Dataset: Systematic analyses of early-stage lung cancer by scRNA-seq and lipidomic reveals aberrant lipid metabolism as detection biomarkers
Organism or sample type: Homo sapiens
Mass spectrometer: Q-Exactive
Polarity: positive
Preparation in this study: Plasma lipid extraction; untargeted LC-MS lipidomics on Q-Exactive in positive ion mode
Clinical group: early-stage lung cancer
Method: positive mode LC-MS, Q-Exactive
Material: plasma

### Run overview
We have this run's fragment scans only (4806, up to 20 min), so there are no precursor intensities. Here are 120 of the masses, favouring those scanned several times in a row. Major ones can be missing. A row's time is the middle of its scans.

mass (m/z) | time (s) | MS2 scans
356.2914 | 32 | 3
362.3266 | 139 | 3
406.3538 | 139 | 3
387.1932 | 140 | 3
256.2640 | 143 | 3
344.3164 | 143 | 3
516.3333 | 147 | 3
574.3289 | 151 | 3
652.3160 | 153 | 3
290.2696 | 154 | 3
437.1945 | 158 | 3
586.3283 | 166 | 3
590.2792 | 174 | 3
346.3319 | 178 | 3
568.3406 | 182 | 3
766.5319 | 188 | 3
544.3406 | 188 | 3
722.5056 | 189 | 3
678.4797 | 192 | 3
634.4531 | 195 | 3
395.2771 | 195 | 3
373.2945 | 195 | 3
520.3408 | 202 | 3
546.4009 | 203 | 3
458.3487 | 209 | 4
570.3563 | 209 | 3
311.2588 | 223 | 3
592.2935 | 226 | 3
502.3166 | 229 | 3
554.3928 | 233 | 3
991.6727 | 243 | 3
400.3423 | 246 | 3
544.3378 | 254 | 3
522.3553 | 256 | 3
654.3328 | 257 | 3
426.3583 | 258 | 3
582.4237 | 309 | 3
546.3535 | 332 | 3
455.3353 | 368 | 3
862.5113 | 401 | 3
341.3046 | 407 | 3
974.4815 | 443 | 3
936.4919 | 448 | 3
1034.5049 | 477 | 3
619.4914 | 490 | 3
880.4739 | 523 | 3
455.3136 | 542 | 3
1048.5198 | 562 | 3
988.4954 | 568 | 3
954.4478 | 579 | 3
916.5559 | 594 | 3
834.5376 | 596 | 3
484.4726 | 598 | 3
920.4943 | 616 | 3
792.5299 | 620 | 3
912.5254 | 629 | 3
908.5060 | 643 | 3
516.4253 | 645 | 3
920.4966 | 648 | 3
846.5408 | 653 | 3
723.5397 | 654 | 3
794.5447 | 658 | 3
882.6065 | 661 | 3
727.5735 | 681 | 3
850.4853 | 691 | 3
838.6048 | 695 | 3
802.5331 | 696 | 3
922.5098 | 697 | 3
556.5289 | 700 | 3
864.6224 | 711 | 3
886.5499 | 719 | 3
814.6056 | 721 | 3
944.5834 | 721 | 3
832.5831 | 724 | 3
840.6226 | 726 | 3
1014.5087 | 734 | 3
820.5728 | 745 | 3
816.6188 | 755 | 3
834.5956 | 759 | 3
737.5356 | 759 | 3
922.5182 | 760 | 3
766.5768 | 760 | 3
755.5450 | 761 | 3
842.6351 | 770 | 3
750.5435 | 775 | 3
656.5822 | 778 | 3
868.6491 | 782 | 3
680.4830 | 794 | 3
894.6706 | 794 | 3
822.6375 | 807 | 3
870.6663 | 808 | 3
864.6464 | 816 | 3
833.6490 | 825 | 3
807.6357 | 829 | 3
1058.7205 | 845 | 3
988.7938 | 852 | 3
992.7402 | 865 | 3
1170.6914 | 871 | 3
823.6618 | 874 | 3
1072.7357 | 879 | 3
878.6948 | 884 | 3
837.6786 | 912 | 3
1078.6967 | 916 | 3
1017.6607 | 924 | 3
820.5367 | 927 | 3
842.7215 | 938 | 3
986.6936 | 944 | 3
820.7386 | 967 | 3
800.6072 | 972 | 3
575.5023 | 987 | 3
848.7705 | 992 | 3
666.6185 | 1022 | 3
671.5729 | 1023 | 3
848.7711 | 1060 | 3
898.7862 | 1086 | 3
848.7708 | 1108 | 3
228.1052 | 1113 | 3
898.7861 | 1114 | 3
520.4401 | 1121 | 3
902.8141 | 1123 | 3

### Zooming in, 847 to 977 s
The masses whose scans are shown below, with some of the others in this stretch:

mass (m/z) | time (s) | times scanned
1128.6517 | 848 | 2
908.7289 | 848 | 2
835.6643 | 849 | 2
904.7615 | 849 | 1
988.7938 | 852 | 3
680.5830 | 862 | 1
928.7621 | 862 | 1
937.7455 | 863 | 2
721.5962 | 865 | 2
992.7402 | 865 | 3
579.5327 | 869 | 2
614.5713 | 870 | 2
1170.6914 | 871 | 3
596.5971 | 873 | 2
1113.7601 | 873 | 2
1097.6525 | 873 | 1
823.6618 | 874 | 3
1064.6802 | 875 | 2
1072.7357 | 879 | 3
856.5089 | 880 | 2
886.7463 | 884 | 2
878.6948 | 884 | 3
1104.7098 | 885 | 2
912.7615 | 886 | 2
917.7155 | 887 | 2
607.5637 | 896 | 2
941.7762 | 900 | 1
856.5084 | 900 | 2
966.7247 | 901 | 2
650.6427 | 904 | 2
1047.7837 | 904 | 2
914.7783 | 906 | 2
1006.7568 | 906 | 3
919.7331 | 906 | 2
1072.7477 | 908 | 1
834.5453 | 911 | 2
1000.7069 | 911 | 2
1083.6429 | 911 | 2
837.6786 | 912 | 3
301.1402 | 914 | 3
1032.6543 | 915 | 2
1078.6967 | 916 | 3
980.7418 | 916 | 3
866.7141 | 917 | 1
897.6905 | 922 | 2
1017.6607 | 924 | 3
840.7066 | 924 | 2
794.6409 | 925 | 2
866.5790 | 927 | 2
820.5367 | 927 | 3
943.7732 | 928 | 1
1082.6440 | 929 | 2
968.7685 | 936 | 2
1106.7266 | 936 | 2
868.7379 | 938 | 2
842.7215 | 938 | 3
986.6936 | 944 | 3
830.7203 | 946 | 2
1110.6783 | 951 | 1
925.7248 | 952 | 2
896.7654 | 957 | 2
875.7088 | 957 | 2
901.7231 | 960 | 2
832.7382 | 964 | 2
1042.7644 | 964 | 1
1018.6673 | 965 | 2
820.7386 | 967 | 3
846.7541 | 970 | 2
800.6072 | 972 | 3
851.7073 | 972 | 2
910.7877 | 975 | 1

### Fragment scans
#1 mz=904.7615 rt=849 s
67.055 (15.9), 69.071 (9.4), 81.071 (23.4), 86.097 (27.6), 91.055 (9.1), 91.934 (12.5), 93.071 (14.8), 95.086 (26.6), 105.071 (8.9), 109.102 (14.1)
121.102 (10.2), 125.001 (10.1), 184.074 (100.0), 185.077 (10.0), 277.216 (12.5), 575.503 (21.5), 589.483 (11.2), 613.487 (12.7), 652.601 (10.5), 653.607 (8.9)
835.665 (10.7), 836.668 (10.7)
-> Low-mass fragments fit 121.102 C9H13+, 109.102 C8H13+, 105.071 C8H9+, 95.086 C7H11+, 93.071 C7H9+, 91.055 C7H7+, 86.097 C5H12N+, 81.071 C6H9+, 69.071 C5H9+, 67.055 C5H7+. No confident formula. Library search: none.

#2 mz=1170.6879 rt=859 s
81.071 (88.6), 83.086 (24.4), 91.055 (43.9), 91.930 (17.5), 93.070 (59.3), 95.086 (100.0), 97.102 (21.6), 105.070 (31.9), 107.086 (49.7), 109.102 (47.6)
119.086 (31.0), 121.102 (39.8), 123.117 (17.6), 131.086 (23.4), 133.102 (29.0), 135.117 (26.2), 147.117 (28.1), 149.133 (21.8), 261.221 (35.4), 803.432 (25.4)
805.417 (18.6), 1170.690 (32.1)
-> Low-mass fragments fit 133.102 C10H13+, 123.117 C9H15+, 121.102 C9H13+, 119.086 C9H11+, 109.102 C8H13+, 107.086 C8H11+, 105.070 C8H9+, 97.102 C7H13+, 95.086 C7H11+, 93.070 C7H9+, 91.055 C7H7+, 83.086 C6H11+, 81.071 C6H9+. Commonly read as 91.055 (benzyl or tropylium), though other structures fit. No confident formula. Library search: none.

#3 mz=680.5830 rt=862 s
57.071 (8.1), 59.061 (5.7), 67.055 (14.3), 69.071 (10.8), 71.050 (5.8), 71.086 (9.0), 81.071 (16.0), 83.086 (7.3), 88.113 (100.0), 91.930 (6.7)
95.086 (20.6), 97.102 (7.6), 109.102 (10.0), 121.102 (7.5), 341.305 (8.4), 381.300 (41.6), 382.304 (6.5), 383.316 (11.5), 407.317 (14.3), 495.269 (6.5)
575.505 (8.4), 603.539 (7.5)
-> Ion formula probably C41H78NO6+. This scan alone may not settle the call.
Peak formulas, by exact mass: 57.071: C4H9+; 67.055: C5H7+; 69.071: C5H9+; 71.050: C4H7O+; 71.086: C5H11+; 81.071: C6H9+; 83.086: C6H11+; 95.086: C7H11+; 97.102: C7H13+; 109.102: C8H13+; 121.102: C9H13+; 341.305: C21H41O3+; 381.300: C23H41O4+; 383.316: C23H43O4+; 407.317: C25H43O4+; 575.505: C37H67O4+ loss of C4H11NO2; 603.539: C39H71O4+ loss of C2H7NO2

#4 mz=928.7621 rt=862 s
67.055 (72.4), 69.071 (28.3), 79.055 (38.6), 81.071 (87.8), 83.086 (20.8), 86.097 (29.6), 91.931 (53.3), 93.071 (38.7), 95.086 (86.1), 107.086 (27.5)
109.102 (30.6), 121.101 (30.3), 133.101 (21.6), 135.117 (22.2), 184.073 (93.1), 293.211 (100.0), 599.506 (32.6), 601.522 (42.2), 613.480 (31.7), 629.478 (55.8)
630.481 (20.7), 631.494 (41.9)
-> Low-mass fragments fit 109.102 C8H13+, 107.086 C8H11+, 95.086 C7H11+, 93.071 C7H9+, 86.097 C5H12N+, 83.086 C6H11+, 81.071 C6H9+, 79.055 C6H7+, 69.071 C5H9+, 67.055 C5H7+. No confident formula. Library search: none.

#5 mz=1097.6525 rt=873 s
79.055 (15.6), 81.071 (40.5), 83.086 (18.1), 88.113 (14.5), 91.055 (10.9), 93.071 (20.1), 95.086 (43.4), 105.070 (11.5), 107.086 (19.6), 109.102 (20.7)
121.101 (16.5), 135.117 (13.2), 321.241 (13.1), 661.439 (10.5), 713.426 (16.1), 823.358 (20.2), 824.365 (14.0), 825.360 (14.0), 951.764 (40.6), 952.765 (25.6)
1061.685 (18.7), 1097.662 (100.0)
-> Losses from the precursor: HCl to 1061.685. Low-mass fragments fit 109.102 C8H13+, 107.086 C8H11+, 105.070 C8H9+, 95.086 C7H11+, 93.071 C7H9+, 91.055 C7H7+, 88.113 C5H14N+, 83.086 C6H11+, 81.071 C6H9+, 79.055 C6H7+. Commonly read as 91.055 (benzyl or tropylium), though other structures fit. No confident formula. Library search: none.

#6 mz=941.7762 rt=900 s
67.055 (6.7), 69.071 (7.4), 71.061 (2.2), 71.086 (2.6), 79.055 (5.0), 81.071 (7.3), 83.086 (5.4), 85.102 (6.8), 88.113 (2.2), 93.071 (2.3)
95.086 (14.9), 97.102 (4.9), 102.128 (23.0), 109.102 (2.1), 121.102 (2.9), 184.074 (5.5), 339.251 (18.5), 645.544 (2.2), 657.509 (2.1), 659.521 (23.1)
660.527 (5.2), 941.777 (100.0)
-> Ion formula probably C57H106NaO8+.
Peak formulas, by exact mass: 67.055: C5H7+; 69.071: C5H9+; 71.086: C5H11+; 79.055: C6H7+; 81.071: C6H9+; 83.086: C6H11+; 85.102: C6H13+; 93.071: C7H9+; 95.086: C7H11+; 97.102: C7H13+; 109.102: C8H13+; 121.102: C9H13+; 339.251: C18H36NaO4+; 657.509: C39H70NaO6+; 659.521: C39H72NaO6+; 941.777: C57H106NaO8+ (precursor)

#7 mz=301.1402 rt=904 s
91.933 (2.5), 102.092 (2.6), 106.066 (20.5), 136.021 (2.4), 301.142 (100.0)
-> Ion formula probably C16H22NaO4+. This scan alone may not settle the call.

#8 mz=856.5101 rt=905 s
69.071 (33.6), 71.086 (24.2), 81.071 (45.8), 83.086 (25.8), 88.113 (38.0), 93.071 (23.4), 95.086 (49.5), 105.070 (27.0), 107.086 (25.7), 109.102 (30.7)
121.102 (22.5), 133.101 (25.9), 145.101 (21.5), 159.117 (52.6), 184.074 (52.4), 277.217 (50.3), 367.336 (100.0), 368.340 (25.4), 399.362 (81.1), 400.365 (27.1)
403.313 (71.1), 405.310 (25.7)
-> Low-mass fragments fit 121.102 C9H13+, 109.102 C8H13+, 107.086 C8H11+, 105.070 C8H9+, 95.086 C7H11+, 93.071 C7H9+, 88.113 C5H14N+, 83.086 C6H11+, 81.071 C6H9+, 71.086 C5H11+, 69.071 C5H9+. No confident formula. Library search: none.

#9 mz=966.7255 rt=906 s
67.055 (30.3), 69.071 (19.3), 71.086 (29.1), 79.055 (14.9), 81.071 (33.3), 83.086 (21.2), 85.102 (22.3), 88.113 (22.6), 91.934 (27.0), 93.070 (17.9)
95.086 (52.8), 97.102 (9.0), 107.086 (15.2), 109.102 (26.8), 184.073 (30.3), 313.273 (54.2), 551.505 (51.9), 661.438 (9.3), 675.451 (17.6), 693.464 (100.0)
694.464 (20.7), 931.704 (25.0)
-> Low-mass fragments fit 109.102 C8H13+, 107.086 C8H11+, 97.102 C7H13+, 95.086 C7H11+, 93.070 C7H9+, 88.113 C5H14N+, 85.102 C6H13+, 83.086 C6H11+, 81.071 C6H9+, 79.055 C6H7+, 71.086 C5H11+, 69.071 C5H9+, 67.055 C5H7+. No confident formula. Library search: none.

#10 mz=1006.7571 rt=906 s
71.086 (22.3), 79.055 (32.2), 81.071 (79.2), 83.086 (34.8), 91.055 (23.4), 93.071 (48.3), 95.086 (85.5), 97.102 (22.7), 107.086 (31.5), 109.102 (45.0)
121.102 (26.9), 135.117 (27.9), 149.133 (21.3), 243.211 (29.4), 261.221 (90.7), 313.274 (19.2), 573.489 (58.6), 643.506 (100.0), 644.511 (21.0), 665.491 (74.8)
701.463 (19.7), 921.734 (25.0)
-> Low-mass fragments fit 121.102 C9H13+, 109.102 C8H13+, 107.086 C8H11+, 97.102 C7H13+, 95.086 C7H11+, 93.071 C7H9+, 91.055 C7H7+, 83.086 C6H11+, 81.071 C6H9+, 79.055 C6H7+, 71.086 C5H11+. Commonly read as 91.055 (benzyl or tropylium), though other structures fit. No confident formula. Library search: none.

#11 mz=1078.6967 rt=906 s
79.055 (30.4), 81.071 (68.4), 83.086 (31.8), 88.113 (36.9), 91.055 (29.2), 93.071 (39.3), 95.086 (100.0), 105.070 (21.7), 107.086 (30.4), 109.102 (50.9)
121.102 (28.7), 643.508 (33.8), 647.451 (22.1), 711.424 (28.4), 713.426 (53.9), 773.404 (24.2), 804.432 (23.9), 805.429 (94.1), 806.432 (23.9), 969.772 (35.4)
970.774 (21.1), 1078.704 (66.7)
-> Low-mass fragments fit 121.102 C9H13+, 109.102 C8H13+, 107.086 C8H11+, 105.070 C8H9+, 95.086 C7H11+, 93.071 C7H9+, 91.055 C7H7+, 88.113 C5H14N+, 83.086 C6H11+, 81.071 C6H9+, 79.055 C6H7+. Commonly read as 91.055 (benzyl or tropylium), though other structures fit. No confident formula. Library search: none.

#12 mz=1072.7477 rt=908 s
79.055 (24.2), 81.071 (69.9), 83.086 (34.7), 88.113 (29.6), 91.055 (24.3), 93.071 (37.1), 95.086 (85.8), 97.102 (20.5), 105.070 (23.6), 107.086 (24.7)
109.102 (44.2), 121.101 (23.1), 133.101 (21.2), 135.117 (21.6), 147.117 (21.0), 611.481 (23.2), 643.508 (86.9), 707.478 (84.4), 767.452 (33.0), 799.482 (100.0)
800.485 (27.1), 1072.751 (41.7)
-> Low-mass fragments fit 121.101 C9H13+, 109.102 C8H13+, 107.086 C8H11+, 105.070 C8H9+, 97.102 C7H13+, 95.086 C7H11+, 93.071 C7H9+, 91.055 C7H7+, 88.113 C5H14N+, 83.086 C6H11+, 81.071 C6H9+, 79.055 C6H7+. Commonly read as 91.055 (benzyl or tropylium), though other structures fit. No confident formula. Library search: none.

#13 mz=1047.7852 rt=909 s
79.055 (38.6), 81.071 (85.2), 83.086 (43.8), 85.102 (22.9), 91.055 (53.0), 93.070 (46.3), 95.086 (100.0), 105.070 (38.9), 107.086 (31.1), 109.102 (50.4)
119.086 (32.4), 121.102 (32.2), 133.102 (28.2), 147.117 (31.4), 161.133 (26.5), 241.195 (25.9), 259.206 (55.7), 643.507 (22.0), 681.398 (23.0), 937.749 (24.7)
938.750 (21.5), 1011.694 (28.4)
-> Low-mass fragments fit 133.102 C10H13+, 121.102 C9H13+, 119.086 C9H11+, 109.102 C8H13+, 107.086 C8H11+, 105.070 C8H9+, 95.086 C7H11+, 93.070 C7H9+, 91.055 C7H7+, 85.102 C6H13+, 83.086 C6H11+, 81.071 C6H9+, 79.055 C6H7+. Commonly read as 91.055 (benzyl or tropylium), though other structures fit. No confident formula. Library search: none.

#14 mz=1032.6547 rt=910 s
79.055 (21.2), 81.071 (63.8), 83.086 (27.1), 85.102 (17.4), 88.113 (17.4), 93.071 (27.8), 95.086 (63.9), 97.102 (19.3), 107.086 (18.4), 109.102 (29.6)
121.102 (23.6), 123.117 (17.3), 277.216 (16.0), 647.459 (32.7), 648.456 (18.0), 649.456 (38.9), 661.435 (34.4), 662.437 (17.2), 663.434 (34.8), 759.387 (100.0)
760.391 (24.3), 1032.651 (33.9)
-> Low-mass fragments fit 123.117 C9H15+, 121.102 C9H13+, 109.102 C8H13+, 107.086 C8H11+, 97.102 C7H13+, 95.086 C7H11+, 93.071 C7H9+, 88.113 C5H14N+, 85.102 C6H13+, 83.086 C6H11+, 81.071 C6H9+, 79.055 C6H7+. No confident formula. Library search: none.

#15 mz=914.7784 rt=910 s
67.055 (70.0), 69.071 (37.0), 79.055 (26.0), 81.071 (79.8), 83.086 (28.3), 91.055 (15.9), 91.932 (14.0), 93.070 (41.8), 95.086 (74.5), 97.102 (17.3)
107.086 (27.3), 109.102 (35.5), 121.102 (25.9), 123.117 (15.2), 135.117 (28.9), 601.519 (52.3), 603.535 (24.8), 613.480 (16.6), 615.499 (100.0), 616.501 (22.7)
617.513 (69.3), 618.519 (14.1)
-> Ion formula probably C57H104NO7+.
Peak formulas, by exact mass: 67.055: C5H7+; 69.071: C5H9+; 79.055: C6H7+; 81.071: C6H9+; 83.086: C6H11+; 91.055: C7H7+; 93.070: C7H9+; 95.086: C7H11+; 97.102: C7H13+; 107.086: C8H11+; 109.102: C8H13+; 121.102: C9H13+; 123.117: C9H15+; 135.117: C10H15+; 601.519: C39H69O4+; 603.535: C39H71O4+; 613.480: C39H65O5+; 615.499: C39H67O5+; 617.513: C39H69O5+

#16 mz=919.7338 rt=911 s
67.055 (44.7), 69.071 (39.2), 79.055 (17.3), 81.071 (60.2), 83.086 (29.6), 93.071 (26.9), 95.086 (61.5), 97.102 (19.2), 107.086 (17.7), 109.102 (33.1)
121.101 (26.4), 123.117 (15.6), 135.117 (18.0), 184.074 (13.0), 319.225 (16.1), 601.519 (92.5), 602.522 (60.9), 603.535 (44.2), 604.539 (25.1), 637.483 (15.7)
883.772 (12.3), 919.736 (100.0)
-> Ion formula probably C57H100NaO7+.
Peak formulas, by exact mass: 67.055: C5H7+; 69.071: C5H9+; 79.055: C6H7+; 81.071: C6H9+; 83.086: C6H11+; 93.071: C7H9+; 95.086: C7H11+; 97.102: C7H13+; 107.086: C8H11+; 109.102: C8H13+; 121.101: C9H13+; 123.117: C9H15+; 135.117: C10H15+; 319.225: C18H32NaO3+; 919.736: C57H100NaO7+ (precursor)

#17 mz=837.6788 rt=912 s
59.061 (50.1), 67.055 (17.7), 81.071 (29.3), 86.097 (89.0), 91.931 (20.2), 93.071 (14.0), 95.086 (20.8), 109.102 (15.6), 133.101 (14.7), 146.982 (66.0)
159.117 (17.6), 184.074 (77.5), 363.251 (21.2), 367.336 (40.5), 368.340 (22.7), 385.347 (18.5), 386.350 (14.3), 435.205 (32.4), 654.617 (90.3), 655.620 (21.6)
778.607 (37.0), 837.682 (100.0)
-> Likely formula C47H95N2O6P ([M+Na]+, ion C47H95N2NaO6P+). Likely class: Sphingolipids.
Peak formulas, by exact mass: 59.061: C2H7N2+; 67.055: C5H7+; 81.071: C6H9+; 86.097: C5H12N+; 93.071: C7H9+; 95.086: C7H11+; 109.102: C8H13+; 133.101: C10H13+; 159.117: C12H15+; 778.607: C44H86NNaO6P+ loss of C3H9N; 837.682: C47H95N2NaO6P+ (precursor)

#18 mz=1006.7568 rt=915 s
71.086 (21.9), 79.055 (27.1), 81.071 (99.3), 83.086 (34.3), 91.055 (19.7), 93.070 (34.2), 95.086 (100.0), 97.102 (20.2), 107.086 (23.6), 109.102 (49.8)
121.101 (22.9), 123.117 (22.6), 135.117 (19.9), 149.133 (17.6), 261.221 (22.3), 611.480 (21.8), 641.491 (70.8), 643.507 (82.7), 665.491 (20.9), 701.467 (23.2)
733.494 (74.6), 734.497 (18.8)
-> Low-mass fragments fit 123.117 C9H15+, 121.101 C9H13+, 109.102 C8H13+, 107.086 C8H11+, 97.102 C7H13+, 95.086 C7H11+, 93.070 C7H9+, 91.055 C7H7+, 83.086 C6H11+, 81.071 C6H9+, 79.055 C6H7+, 71.086 C5H11+. Commonly read as 91.055 (benzyl or tropylium), though other structures fit. No confident formula. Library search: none.

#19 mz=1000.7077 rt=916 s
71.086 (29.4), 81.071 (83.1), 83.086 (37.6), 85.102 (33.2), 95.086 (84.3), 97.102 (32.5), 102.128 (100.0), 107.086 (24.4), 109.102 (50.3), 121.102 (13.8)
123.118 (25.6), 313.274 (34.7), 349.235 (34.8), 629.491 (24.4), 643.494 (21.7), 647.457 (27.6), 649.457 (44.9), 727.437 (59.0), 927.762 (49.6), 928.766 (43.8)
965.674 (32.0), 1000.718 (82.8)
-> Losses from the precursor: H2O + NH3 to 965.674. Low-mass fragments fit 123.118 C9H15+, 121.102 C9H13+, 109.102 C8H13+, 107.086 C8H11+, 102.128 C6H16N+, 97.102 C7H13+, 95.086 C7H11+, 85.102 C6H13+, 83.086 C6H11+, 81.071 C6H9+, 71.086 C5H11+. No confident formula. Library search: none.

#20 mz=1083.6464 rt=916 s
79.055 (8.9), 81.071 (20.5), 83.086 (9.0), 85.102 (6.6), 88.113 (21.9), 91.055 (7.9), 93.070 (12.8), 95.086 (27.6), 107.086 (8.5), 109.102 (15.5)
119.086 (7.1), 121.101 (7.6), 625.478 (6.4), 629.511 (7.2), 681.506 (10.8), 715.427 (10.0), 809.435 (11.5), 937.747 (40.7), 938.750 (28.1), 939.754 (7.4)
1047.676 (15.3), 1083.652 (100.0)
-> Losses from the precursor: HCl to 1047.676. Low-mass fragments fit 119.086 C9H11+, 109.102 C8H13+, 107.086 C8H11+, 95.086 C7H11+, 93.070 C7H9+, 91.055 C7H7+, 88.113 C5H14N+, 85.102 C6H13+, 83.086 C6H11+, 81.071 C6H9+, 79.055 C6H7+. Commonly read as 91.055 (benzyl or tropylium), though other structures fit. No confident formula. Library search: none.

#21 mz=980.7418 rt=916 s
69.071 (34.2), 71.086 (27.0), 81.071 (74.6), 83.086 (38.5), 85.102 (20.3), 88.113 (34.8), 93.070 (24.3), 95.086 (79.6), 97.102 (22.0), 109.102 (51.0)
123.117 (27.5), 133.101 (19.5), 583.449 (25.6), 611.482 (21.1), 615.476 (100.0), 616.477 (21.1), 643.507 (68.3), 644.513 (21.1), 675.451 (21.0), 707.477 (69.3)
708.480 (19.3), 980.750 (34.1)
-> Low-mass fragments fit 123.117 C9H15+, 109.102 C8H13+, 97.102 C7H13+, 95.086 C7H11+, 93.070 C7H9+, 88.113 C5H14N+, 85.102 C6H13+, 83.086 C6H11+, 81.071 C6H9+, 71.086 C5H11+, 69.071 C5H9+. No confident formula. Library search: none.

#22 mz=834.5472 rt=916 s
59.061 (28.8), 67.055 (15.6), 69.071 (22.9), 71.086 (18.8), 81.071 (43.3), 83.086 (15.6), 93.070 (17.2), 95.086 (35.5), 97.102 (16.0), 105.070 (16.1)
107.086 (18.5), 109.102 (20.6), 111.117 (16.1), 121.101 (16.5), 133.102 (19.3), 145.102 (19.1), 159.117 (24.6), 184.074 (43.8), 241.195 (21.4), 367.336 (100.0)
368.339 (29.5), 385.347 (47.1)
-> Low-mass fragments fit 133.102 C10H13+, 111.117 C8H15+, 109.102 C8H13+, 107.086 C8H11+, 105.070 C8H9+, 97.102 C7H13+, 95.086 C7H11+, 93.070 C7H9+, 83.086 C6H11+, 81.071 C6H9+, 71.086 C5H11+, 69.071 C5H9+, 67.055 C5H7+, 59.061 C2H7N2+. No confident formula. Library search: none.

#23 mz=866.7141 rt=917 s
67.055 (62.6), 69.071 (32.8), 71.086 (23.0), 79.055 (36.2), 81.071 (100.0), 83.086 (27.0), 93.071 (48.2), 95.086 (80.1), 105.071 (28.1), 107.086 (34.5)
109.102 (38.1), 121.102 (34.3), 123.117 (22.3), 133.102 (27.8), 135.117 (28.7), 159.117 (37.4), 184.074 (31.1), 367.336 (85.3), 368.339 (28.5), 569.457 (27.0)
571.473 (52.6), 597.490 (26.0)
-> Low-mass fragments fit 133.102 C10H13+, 123.117 C9H15+, 121.102 C9H13+, 109.102 C8H13+, 107.086 C8H11+, 105.071 C8H9+, 95.086 C7H11+, 93.071 C7H9+, 83.086 C6H11+, 81.071 C6H9+, 79.055 C6H7+, 71.086 C5H11+, 69.071 C5H9+, 67.055 C5H7+. No confident formula. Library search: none.

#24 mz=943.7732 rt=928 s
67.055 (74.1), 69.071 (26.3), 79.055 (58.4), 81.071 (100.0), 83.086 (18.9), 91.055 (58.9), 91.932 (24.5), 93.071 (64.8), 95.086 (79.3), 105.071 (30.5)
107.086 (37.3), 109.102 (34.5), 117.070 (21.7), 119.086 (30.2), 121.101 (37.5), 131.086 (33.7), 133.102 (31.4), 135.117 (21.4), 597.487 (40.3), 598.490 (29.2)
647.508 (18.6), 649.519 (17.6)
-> Low-mass fragments fit 133.102 C10H13+, 121.101 C9H13+, 117.070 C9H9+, 109.102 C8H13+, 107.086 C8H11+, 105.071 C8H9+, 95.086 C7H11+, 93.071 C7H9+, 91.055 C7H7+, 83.086 C6H11+, 81.071 C6H9+, 79.055 C6H7+, 69.071 C5H9+, 67.055 C5H7+. Commonly read as 91.055 (benzyl or tropylium), though other structures fit. No confident formula. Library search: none.

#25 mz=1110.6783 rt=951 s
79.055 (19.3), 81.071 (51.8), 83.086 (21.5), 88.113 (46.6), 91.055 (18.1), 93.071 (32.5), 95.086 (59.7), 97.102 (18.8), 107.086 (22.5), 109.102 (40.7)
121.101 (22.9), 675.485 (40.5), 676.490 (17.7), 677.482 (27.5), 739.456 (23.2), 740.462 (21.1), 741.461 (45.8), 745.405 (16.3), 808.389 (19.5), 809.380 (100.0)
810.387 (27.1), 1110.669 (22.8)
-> Low-mass fragments fit 109.102 C8H13+, 107.086 C8H11+, 97.102 C7H13+, 95.086 C7H11+, 93.071 C7H9+, 91.055 C7H7+, 88.113 C5H14N+, 83.086 C6H11+, 81.071 C6H9+, 79.055 C6H7+. Commonly read as 91.055 (benzyl or tropylium), though other structures fit. No confident formula. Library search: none.

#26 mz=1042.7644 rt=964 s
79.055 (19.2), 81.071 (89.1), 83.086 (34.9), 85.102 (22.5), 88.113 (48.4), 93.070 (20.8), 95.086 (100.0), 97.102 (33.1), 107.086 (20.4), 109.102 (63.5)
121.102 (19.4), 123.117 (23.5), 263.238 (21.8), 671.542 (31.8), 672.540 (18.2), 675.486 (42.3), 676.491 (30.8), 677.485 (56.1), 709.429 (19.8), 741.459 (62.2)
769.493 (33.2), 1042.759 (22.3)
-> Low-mass fragments fit 123.117 C9H15+, 121.102 C9H13+, 109.102 C8H13+, 107.086 C8H11+, 97.102 C7H13+, 95.086 C7H11+, 93.070 C7H9+, 88.113 C5H14N+, 85.102 C6H13+, 83.086 C6H11+, 81.071 C6H9+, 79.055 C6H7+. No confident formula. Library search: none.

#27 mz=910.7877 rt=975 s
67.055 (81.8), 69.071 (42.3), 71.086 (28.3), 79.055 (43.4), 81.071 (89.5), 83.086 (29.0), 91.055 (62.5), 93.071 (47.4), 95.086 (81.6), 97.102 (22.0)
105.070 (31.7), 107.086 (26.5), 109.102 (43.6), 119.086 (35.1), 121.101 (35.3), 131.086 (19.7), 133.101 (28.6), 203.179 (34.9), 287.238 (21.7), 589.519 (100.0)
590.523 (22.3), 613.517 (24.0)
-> triacylglycerol; TG 55:6; C58H100O6; [M+NH4]+. Only the total of carbons and double bonds is known.
Peak formulas, by exact mass: 67.055: C5H7+; 69.071: C5H9+; 71.086: C5H11+; 79.055: C6H7+; 81.071: C6H9+; 83.086: C6H11+; 91.055: C7H7+; 93.071: C7H9+; 95.086: C7H11+; 97.102: C7H13+; 105.070: C8H9+; 107.086: C8H11+; 109.102: C8H13+; 119.086: C9H11+; 121.101: C9H13+; 131.086: C10H11+; 133.101: C10H13+; 203.179: C15H23+; 287.238: C20H31O+; 589.519: C38H69O4+; 613.517: C40H69O4+

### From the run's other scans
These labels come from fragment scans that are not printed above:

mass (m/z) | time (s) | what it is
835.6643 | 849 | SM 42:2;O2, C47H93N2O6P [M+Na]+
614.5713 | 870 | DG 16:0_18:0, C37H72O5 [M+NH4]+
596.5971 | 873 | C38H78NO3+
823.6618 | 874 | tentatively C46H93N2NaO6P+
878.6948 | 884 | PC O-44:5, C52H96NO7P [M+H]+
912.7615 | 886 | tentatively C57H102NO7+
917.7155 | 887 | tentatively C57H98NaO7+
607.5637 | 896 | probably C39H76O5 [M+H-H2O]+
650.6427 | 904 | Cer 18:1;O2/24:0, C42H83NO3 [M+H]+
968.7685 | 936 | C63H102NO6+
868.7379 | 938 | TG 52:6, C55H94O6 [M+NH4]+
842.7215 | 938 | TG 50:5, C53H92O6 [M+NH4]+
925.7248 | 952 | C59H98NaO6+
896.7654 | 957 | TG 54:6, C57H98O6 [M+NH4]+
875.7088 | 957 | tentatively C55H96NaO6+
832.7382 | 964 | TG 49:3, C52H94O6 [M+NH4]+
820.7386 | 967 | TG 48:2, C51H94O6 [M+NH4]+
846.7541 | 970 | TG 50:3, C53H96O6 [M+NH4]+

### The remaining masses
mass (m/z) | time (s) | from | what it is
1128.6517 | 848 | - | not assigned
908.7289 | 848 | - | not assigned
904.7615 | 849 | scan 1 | not assigned
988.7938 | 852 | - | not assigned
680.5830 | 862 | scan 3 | tentatively C41H78NO6+
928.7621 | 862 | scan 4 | not assigned
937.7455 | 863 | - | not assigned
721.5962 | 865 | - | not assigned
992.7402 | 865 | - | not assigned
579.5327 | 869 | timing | probably [M+H-H2O]+ of the molecule that gives 614.5713 (DG 16:0_18:0)
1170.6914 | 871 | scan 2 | not assigned
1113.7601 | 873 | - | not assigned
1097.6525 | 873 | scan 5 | not assigned
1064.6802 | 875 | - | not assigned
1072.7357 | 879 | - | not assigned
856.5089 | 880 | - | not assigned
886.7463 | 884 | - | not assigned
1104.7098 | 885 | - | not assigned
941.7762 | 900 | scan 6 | tentatively C57H106NaO8+
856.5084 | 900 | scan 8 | not assigned
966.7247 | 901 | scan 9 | not assigned
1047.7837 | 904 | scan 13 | not assigned
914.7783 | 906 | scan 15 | tentatively C57H104NO7+
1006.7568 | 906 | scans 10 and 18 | not assigned
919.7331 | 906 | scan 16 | tentatively C57H100NaO7+
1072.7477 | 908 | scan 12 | not assigned
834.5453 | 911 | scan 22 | not assigned
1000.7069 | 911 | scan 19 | not assigned
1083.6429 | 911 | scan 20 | not assigned
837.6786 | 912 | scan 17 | probably C47H95N2O6P [M+Na]+
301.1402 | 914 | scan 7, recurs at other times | tentatively C16H22NaO4+ (perhaps background, or a peak's tail)
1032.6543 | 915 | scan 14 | not assigned
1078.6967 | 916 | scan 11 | not assigned
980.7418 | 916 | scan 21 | not assigned
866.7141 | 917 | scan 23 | not assigned
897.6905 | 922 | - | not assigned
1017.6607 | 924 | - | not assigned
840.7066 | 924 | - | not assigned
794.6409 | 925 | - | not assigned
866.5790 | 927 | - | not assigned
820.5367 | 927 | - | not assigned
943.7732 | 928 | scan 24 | not assigned
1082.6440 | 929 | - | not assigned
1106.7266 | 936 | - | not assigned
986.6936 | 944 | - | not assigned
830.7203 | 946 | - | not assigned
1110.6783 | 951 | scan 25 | not assigned
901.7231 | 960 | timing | probably [M+Na]+ of the molecule that gives 896.7654 (TG 54:6)
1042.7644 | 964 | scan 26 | not assigned
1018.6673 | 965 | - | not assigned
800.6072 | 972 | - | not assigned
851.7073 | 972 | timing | probably [M+Na]+ of the molecule that gives 846.7541 (TG 50:3)
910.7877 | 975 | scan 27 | TG 55:6, C58H100O6 [M+NH4]+

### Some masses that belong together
- At 870 s, 2 masses probably come from one molecule, DG 16:0_18:0 (C37H72O5): 614.5713 [M+NH4]+ and 579.5327 [M+H-H2O]+.
- At 957 s, 2 masses probably come from one molecule, TG 54:6 (C57H98O6): 896.7654 [M+NH4]+ and 901.7231 [M+Na]+.
- At 970 s, 2 masses probably come from one molecule, TG 50:3 (C53H96O6): 846.7541 [M+NH4]+ and 851.7073 [M+Na]+.